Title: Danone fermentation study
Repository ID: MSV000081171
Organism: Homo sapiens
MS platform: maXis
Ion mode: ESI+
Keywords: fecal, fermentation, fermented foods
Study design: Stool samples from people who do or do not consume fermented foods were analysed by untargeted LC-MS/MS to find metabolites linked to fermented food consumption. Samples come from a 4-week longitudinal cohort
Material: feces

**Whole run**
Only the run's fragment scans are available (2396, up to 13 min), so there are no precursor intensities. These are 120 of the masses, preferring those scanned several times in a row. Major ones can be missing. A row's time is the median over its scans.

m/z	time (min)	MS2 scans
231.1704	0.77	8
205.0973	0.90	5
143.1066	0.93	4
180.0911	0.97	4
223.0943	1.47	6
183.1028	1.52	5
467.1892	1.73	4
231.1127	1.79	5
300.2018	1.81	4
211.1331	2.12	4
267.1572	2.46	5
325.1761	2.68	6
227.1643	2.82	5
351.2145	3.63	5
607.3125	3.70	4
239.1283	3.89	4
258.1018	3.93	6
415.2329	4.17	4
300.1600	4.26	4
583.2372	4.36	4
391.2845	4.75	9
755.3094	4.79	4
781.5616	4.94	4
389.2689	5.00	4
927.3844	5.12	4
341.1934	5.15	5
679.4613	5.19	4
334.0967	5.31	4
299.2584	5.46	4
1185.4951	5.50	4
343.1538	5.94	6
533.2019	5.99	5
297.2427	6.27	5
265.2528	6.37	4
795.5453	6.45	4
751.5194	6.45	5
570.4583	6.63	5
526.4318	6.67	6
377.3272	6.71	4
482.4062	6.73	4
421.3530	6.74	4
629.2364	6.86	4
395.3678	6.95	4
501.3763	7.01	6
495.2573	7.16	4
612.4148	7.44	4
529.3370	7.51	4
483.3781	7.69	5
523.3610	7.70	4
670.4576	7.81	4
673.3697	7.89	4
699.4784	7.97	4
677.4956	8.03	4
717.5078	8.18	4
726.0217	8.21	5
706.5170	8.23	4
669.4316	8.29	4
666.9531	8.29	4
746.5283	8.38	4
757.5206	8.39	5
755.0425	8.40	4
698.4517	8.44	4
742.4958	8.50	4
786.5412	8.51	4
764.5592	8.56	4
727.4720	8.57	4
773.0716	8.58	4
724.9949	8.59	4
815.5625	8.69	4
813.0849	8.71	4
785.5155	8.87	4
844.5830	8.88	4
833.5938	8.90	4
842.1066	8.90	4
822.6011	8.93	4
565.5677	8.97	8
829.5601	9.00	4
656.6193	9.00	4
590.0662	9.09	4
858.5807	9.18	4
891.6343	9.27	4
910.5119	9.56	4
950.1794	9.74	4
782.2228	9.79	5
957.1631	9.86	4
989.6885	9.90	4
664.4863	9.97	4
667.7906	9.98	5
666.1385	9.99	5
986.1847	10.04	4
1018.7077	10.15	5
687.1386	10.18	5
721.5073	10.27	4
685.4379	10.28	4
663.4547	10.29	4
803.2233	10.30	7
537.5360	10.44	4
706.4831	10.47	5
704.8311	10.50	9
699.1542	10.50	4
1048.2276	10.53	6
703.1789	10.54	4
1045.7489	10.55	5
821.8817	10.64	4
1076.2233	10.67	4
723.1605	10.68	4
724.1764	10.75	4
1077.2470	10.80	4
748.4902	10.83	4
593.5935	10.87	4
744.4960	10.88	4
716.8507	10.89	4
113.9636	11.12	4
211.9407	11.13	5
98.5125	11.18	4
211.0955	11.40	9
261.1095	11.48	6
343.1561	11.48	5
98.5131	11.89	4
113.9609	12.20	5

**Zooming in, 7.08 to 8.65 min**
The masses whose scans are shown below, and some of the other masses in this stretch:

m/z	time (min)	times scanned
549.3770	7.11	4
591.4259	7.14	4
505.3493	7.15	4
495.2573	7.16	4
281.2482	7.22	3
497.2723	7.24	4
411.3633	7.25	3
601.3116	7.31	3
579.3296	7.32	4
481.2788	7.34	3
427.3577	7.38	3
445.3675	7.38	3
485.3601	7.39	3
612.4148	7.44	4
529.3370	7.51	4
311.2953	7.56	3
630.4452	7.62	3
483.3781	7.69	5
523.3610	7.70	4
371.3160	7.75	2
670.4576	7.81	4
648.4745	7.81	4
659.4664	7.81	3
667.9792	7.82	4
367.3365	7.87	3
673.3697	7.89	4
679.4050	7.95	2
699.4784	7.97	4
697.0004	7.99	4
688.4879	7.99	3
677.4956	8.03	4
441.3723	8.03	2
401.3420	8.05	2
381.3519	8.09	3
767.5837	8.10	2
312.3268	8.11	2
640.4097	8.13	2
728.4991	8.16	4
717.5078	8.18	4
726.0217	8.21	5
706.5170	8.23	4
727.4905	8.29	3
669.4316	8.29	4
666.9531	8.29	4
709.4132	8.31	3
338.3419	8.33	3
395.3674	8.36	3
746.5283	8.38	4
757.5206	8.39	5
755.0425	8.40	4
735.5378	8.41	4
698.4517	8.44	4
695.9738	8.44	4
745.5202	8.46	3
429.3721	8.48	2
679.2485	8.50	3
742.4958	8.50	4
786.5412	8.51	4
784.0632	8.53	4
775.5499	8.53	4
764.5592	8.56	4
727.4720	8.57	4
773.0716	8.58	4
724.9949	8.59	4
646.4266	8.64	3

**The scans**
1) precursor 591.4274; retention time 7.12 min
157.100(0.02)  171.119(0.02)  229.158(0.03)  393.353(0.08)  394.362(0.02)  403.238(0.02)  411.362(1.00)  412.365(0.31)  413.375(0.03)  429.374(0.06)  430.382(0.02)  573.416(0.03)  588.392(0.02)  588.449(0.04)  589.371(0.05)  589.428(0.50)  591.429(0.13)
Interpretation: Ion C35H59O7+, likely [M+H]+ of C35H58O7; structure open. Confidence 0.93.
Peaks: m/z 411.362 C29H47O+; m/z 591.429 C35H59O7+ (precursor)
Ranked candidates for C35H58O7 [M+H]+: CCC(CCC(C)C1CCC2C3C(=O)C=C4CC(OC5OC(CO)C(O)C(O)C5O)CCC4(C)C3CCC12C)C(C)C, p=0.47; something else, p=0.53

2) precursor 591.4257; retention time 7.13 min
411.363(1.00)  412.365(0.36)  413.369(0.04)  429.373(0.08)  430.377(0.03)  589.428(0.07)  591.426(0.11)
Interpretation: Ion C35H59O7+, likely [M+H]+ of C35H58O7; structure open. Confidence 0.95.
Peaks: m/z 411.363 C29H47O+; m/z 429.373 C29H49O2+; m/z 591.426 C35H59O7+ (precursor)
Ranked candidates for C35H58O7 [M+H]+: CCC(CCC(C)C1CCC2C3C(=O)C=C4CC(OC5OC(CO)C(O)C(O)C5O)CCC4(C)C3CCC12C)C(C)C, p=0.47; something else, p=0.53

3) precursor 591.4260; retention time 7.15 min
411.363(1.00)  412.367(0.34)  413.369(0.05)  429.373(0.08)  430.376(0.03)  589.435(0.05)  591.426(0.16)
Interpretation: Ion C35H59O7+, likely [M+H]+ of C35H58O7; structure open. Confidence 0.95.
Peaks: m/z 411.363 C29H47O+; m/z 429.373 C29H49O2+; m/z 591.426 C35H59O7+ (precursor)
Ranked candidates for C35H58O7 [M+H]+: CCC(CCC(C)C1CCC2C3C(=O)C=C4CC(OC5OC(CO)C(O)C(O)C5O)CCC4(C)C3CCC12C)C(C)C, p=0.47; something else, p=0.53

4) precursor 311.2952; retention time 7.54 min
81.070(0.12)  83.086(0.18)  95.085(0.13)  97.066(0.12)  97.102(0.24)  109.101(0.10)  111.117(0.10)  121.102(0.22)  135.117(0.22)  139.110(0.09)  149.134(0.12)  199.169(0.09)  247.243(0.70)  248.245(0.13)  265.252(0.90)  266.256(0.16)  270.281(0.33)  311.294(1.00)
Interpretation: Ion formula C20H39O2+; adduct and structure open. Confidence 1.00. Class: Fatty Acyls. Possibly formed in the source.
Peaks: m/z 81.070 C6H9+; m/z 83.086 C6H11+; m/z 95.085 C7H11+; m/z 97.066 C6H9O+; m/z 97.102 C7H13+; m/z 109.101 C8H13+; m/z 111.117 C8H15+; m/z 135.117 C10H15+; m/z 199.169 C12H23O2+; m/z 265.252 C18H33O+; m/z 311.294 C20H39O2+ (precursor)

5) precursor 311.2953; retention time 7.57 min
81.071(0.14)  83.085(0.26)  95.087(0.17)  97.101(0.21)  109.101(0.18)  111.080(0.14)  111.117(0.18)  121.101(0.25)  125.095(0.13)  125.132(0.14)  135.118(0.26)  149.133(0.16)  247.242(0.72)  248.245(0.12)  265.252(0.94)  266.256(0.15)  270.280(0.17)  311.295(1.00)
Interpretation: Ion formula C20H39O2+; adduct and structure open. Possibly formed in the source. Confidence 1.00.
Peaks: m/z 81.071 C6H9+; m/z 83.085 C6H11+; m/z 97.101 C7H13+; m/z 109.101 C8H13+; m/z 111.080 C7H11O+; m/z 111.117 C8H15+; m/z 121.101 C9H13+; m/z 125.095 C8H13O+; m/z 125.132 C9H17+; m/z 247.242 C18H31+; m/z 265.252 C18H33O+; m/z 311.295 C20H39O2+ (precursor)

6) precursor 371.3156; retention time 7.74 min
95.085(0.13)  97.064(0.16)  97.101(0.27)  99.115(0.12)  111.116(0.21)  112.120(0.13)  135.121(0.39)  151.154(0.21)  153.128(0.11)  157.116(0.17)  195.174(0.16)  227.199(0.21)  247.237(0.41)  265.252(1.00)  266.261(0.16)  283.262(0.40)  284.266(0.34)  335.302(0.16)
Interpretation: Ion formula C22H43O4+; adduct and structure open. Confidence 0.98.
Peaks: m/z 95.085 C7H11+; m/z 97.064 C6H9O+; m/z 97.101 C7H13+; m/z 111.116 C8H15+; m/z 153.128 C10H17O+; m/z 195.174 C13H23O+; m/z 265.252 C18H33O+; m/z 283.262 C18H35O2+

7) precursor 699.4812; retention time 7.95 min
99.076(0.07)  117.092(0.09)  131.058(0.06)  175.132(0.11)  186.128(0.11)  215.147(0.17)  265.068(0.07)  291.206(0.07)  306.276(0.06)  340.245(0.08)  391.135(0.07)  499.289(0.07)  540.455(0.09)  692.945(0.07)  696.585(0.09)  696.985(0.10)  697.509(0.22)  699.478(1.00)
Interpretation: Best ion formula, uncertain: C40H68NaO8+. Another ion of the same compound would help confirm this.

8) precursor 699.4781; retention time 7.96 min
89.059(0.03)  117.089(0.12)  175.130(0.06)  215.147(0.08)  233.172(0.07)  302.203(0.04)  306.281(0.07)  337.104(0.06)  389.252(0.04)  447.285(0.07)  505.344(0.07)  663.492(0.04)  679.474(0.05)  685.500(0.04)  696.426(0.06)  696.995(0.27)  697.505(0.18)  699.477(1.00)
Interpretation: Best ion formula, uncertain: C40H68NaO8+. Another ion of the same compound would help confirm this.

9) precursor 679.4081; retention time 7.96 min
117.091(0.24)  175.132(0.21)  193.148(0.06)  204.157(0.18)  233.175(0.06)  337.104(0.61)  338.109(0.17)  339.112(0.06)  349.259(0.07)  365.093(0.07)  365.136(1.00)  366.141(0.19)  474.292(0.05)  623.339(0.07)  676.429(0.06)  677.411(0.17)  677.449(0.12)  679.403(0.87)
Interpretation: Best ion formula, uncertain: C37H59O11+. A better scan would help confirm this.

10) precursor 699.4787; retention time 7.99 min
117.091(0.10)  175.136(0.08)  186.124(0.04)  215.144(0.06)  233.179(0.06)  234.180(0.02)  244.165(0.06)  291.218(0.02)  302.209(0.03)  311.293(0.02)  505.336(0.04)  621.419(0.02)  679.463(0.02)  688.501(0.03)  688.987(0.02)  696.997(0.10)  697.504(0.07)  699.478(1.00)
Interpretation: Best ion formula, uncertain: C40H68NaO8+. Another ion of the same compound would help confirm this.

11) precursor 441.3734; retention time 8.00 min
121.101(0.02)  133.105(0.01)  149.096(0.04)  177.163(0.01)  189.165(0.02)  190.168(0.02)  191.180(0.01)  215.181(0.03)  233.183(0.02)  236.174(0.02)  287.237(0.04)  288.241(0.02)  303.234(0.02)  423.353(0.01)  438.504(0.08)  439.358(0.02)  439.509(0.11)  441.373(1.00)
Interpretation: Best ion formula, uncertain: C30H49O2+.

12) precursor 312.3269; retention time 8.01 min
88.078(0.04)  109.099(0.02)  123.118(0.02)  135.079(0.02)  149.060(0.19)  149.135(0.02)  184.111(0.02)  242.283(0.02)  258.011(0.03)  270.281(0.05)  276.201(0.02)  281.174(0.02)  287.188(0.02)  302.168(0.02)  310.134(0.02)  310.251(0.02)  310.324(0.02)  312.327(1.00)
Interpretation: Ion formula C20H42NO+; adduct and structure open. A better scan would help confirm this.

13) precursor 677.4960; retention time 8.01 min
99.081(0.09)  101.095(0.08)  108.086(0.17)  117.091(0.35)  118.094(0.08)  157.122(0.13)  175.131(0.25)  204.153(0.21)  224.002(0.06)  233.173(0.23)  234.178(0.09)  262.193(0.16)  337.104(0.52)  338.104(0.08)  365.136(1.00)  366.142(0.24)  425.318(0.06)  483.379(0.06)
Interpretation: Best ion formula, uncertain: C40H69O8+. A better scan would help confirm this.

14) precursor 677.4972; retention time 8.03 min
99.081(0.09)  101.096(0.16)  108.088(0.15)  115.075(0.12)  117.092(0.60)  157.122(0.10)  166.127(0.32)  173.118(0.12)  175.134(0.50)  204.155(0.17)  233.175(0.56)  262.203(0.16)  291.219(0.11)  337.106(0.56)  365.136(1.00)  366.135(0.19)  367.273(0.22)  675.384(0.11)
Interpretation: Best ion formula, uncertain: C40H69O8+. A better scan would help confirm this.

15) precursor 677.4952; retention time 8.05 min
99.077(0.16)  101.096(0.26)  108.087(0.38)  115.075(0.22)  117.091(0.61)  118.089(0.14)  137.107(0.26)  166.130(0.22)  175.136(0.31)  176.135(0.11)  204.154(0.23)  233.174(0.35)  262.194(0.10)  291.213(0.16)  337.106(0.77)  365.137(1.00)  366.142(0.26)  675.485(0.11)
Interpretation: Small ions: 117.091 C6H13O2+, 115.075 C6H11O2+, 101.096 C6H13O+. No formula scored well. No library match.

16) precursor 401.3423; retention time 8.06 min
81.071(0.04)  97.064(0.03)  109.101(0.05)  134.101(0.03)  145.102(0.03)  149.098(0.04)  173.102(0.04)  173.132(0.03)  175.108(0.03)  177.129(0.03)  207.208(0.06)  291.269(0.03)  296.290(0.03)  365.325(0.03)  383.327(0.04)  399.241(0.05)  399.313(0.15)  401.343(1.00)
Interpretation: Best ion formula, uncertain: C27H45O2+.

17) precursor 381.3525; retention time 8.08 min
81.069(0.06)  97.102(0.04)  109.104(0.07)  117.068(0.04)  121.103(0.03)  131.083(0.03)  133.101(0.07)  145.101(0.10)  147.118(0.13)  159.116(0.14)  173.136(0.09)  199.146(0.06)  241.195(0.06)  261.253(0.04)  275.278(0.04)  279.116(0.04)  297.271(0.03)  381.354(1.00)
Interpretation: Small ions: 159.116 C12H15+, 145.101 C11H13+, 133.101 C10H13+. No formula scored well. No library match.

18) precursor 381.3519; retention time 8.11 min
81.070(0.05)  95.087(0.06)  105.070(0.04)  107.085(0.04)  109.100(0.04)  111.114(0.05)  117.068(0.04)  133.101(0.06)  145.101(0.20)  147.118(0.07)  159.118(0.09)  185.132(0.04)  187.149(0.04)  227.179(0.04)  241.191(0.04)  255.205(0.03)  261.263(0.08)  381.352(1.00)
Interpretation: Best ion formula, uncertain: C28H45+.

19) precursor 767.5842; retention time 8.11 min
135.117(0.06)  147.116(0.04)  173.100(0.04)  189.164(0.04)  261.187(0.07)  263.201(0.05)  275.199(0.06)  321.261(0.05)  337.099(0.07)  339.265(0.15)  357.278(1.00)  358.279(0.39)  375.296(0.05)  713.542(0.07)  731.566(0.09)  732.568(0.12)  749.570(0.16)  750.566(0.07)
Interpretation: Tentatively CC(CCC(=O)OC(=O)CCC(C)C1CCC2C3C(O)CC4CC(O)CCC4(C)C3CCC12C)C1CCC2C3C(O)CC4CC(O)CCC4(C)C3CCC12C or a related isomer (C48H78O7, [M+H]+). Confidence 0.69. Class: Steroids and steroid derivatives. A better scan would help confirm this.
Peaks: m/z 135.117 C10H15+; m/z 263.201 C17H27O2+; m/z 357.278 C24H37O2+; m/z 732.568 C48H76O5+•; m/z 749.570 C48H77O6+

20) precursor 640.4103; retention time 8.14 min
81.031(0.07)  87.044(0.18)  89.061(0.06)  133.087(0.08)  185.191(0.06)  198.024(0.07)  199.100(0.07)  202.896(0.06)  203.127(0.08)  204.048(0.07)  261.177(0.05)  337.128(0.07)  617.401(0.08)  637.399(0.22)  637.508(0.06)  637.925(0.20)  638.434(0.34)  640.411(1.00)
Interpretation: Small ions: 87.044 C4H7O2+. No formula scored well. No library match.

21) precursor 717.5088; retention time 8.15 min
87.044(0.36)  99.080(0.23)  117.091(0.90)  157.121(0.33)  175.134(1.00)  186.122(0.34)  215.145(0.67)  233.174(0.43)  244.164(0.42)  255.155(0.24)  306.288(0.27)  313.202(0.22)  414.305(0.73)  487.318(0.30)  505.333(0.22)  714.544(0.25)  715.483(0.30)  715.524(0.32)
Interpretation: Small ions: 117.091 C6H13O2+, 87.044 C4H7O2+. No formula scored well. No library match.

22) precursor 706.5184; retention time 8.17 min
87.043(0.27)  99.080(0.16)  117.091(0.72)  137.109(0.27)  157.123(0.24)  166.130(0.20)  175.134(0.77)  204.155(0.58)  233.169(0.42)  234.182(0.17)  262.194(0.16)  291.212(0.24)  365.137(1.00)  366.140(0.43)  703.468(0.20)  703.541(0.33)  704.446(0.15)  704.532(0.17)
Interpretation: Small ions: 157.123 C9H17O2+, 117.091 C6H13O2+, 87.043 C4H7O2+. No formula scored well. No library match.

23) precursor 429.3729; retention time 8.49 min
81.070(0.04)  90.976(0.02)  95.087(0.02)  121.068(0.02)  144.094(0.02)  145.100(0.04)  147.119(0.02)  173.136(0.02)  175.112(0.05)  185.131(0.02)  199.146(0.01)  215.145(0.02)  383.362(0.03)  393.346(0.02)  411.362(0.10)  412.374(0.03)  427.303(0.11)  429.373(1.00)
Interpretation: Ion formula C29H49O2+; adduct and structure open.

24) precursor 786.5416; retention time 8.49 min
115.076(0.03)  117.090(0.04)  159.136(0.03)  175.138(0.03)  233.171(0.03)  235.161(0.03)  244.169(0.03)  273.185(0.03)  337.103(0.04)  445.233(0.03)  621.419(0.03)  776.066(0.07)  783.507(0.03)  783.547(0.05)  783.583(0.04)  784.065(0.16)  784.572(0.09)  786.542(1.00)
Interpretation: Best ion formula, uncertain: C46H77NO7P+. A better scan would help confirm this.

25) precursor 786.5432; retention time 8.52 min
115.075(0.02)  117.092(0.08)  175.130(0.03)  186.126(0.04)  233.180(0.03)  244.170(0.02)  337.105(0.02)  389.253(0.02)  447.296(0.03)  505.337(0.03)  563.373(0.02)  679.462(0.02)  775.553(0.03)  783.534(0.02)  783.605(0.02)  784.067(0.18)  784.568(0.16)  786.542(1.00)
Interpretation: Best ion formula, uncertain: C46H77NO7P+. A better scan would help confirm this.

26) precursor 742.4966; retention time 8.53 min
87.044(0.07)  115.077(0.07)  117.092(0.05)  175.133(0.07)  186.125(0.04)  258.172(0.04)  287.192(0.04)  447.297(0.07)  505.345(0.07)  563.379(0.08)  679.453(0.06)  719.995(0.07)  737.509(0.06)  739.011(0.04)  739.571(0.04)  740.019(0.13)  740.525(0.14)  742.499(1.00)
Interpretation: Small ions: 87.044 C4H7O2+. No formula scored well. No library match.

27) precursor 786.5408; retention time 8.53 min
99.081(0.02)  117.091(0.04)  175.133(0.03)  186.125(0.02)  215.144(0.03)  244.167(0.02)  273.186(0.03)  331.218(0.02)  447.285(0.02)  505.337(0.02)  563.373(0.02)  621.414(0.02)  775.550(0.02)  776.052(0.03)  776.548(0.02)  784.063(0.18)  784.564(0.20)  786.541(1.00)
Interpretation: Best ion formula, uncertain: C46H77NO7P+. A better scan would help confirm this.

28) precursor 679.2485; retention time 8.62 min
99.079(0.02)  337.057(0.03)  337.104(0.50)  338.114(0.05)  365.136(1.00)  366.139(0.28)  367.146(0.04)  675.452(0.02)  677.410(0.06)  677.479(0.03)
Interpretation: Tentative formulas, best first: C27H43N4O14S+, score 0.12. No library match.

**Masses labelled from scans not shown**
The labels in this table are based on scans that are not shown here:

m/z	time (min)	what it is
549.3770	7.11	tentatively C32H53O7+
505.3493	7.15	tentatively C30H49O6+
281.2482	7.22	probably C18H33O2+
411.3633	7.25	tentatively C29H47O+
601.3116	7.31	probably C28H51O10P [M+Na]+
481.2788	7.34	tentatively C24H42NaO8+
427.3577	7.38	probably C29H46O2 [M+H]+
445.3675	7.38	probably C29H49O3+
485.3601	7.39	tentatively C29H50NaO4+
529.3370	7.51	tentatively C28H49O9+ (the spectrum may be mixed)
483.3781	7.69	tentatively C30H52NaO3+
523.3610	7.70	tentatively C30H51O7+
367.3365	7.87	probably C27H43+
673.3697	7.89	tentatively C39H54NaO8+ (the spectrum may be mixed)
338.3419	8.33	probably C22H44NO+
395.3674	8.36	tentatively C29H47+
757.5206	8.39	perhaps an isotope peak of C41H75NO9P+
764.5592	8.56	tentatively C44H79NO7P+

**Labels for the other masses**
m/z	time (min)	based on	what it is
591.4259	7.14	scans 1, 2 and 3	probably C35H58O7 [M+H]+
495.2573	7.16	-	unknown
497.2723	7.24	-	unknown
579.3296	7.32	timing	probably [M+H]+ of the molecule that gives 601.3116 (C28H51O10P)
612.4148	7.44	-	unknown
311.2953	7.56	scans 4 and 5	C20H39O2+
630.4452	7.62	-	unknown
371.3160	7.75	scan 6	C22H43O4+
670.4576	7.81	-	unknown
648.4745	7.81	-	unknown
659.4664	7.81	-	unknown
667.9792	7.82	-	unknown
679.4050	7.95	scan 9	tentatively C37H59O11+
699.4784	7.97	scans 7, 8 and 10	tentatively C40H68NaO8+
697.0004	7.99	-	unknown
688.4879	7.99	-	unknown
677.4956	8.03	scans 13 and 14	tentatively C40H69O8+
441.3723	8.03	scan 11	tentatively C30H49O2+
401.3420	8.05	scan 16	tentatively C27H45O2+
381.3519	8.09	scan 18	tentatively C28H45+
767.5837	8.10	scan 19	tentatively CC(CCC(=O)OC(=O)CCC(C)C1CCC2C3C(O)CC4CC(O)CCC4(C)C3CCC12C)C1CCC2C3C(O)CC4CC(O)CCC4(C)C3CCC12C or an isomer, C48H78O7 [M+H]+
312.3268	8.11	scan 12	probably C20H42NO+
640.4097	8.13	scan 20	unknown
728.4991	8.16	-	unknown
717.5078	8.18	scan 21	unknown
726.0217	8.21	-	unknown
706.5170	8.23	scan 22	unknown
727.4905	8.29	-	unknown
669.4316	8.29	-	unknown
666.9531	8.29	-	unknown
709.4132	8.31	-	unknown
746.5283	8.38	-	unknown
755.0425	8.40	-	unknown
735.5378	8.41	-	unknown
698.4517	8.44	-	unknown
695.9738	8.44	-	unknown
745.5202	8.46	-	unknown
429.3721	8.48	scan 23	probably C29H49O2+
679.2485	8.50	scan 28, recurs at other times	unknown (perhaps background, or a peak's tail)
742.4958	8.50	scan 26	unknown
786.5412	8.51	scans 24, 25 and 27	tentatively C46H77NO7P+
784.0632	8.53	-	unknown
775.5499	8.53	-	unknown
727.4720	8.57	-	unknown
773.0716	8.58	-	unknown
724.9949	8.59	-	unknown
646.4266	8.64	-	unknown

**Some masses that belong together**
- At 7.31 min, 2 masses probably come from one molecule, C28H51O10P: 601.3116 [M+Na]+ and 579.3296 [M+H]+.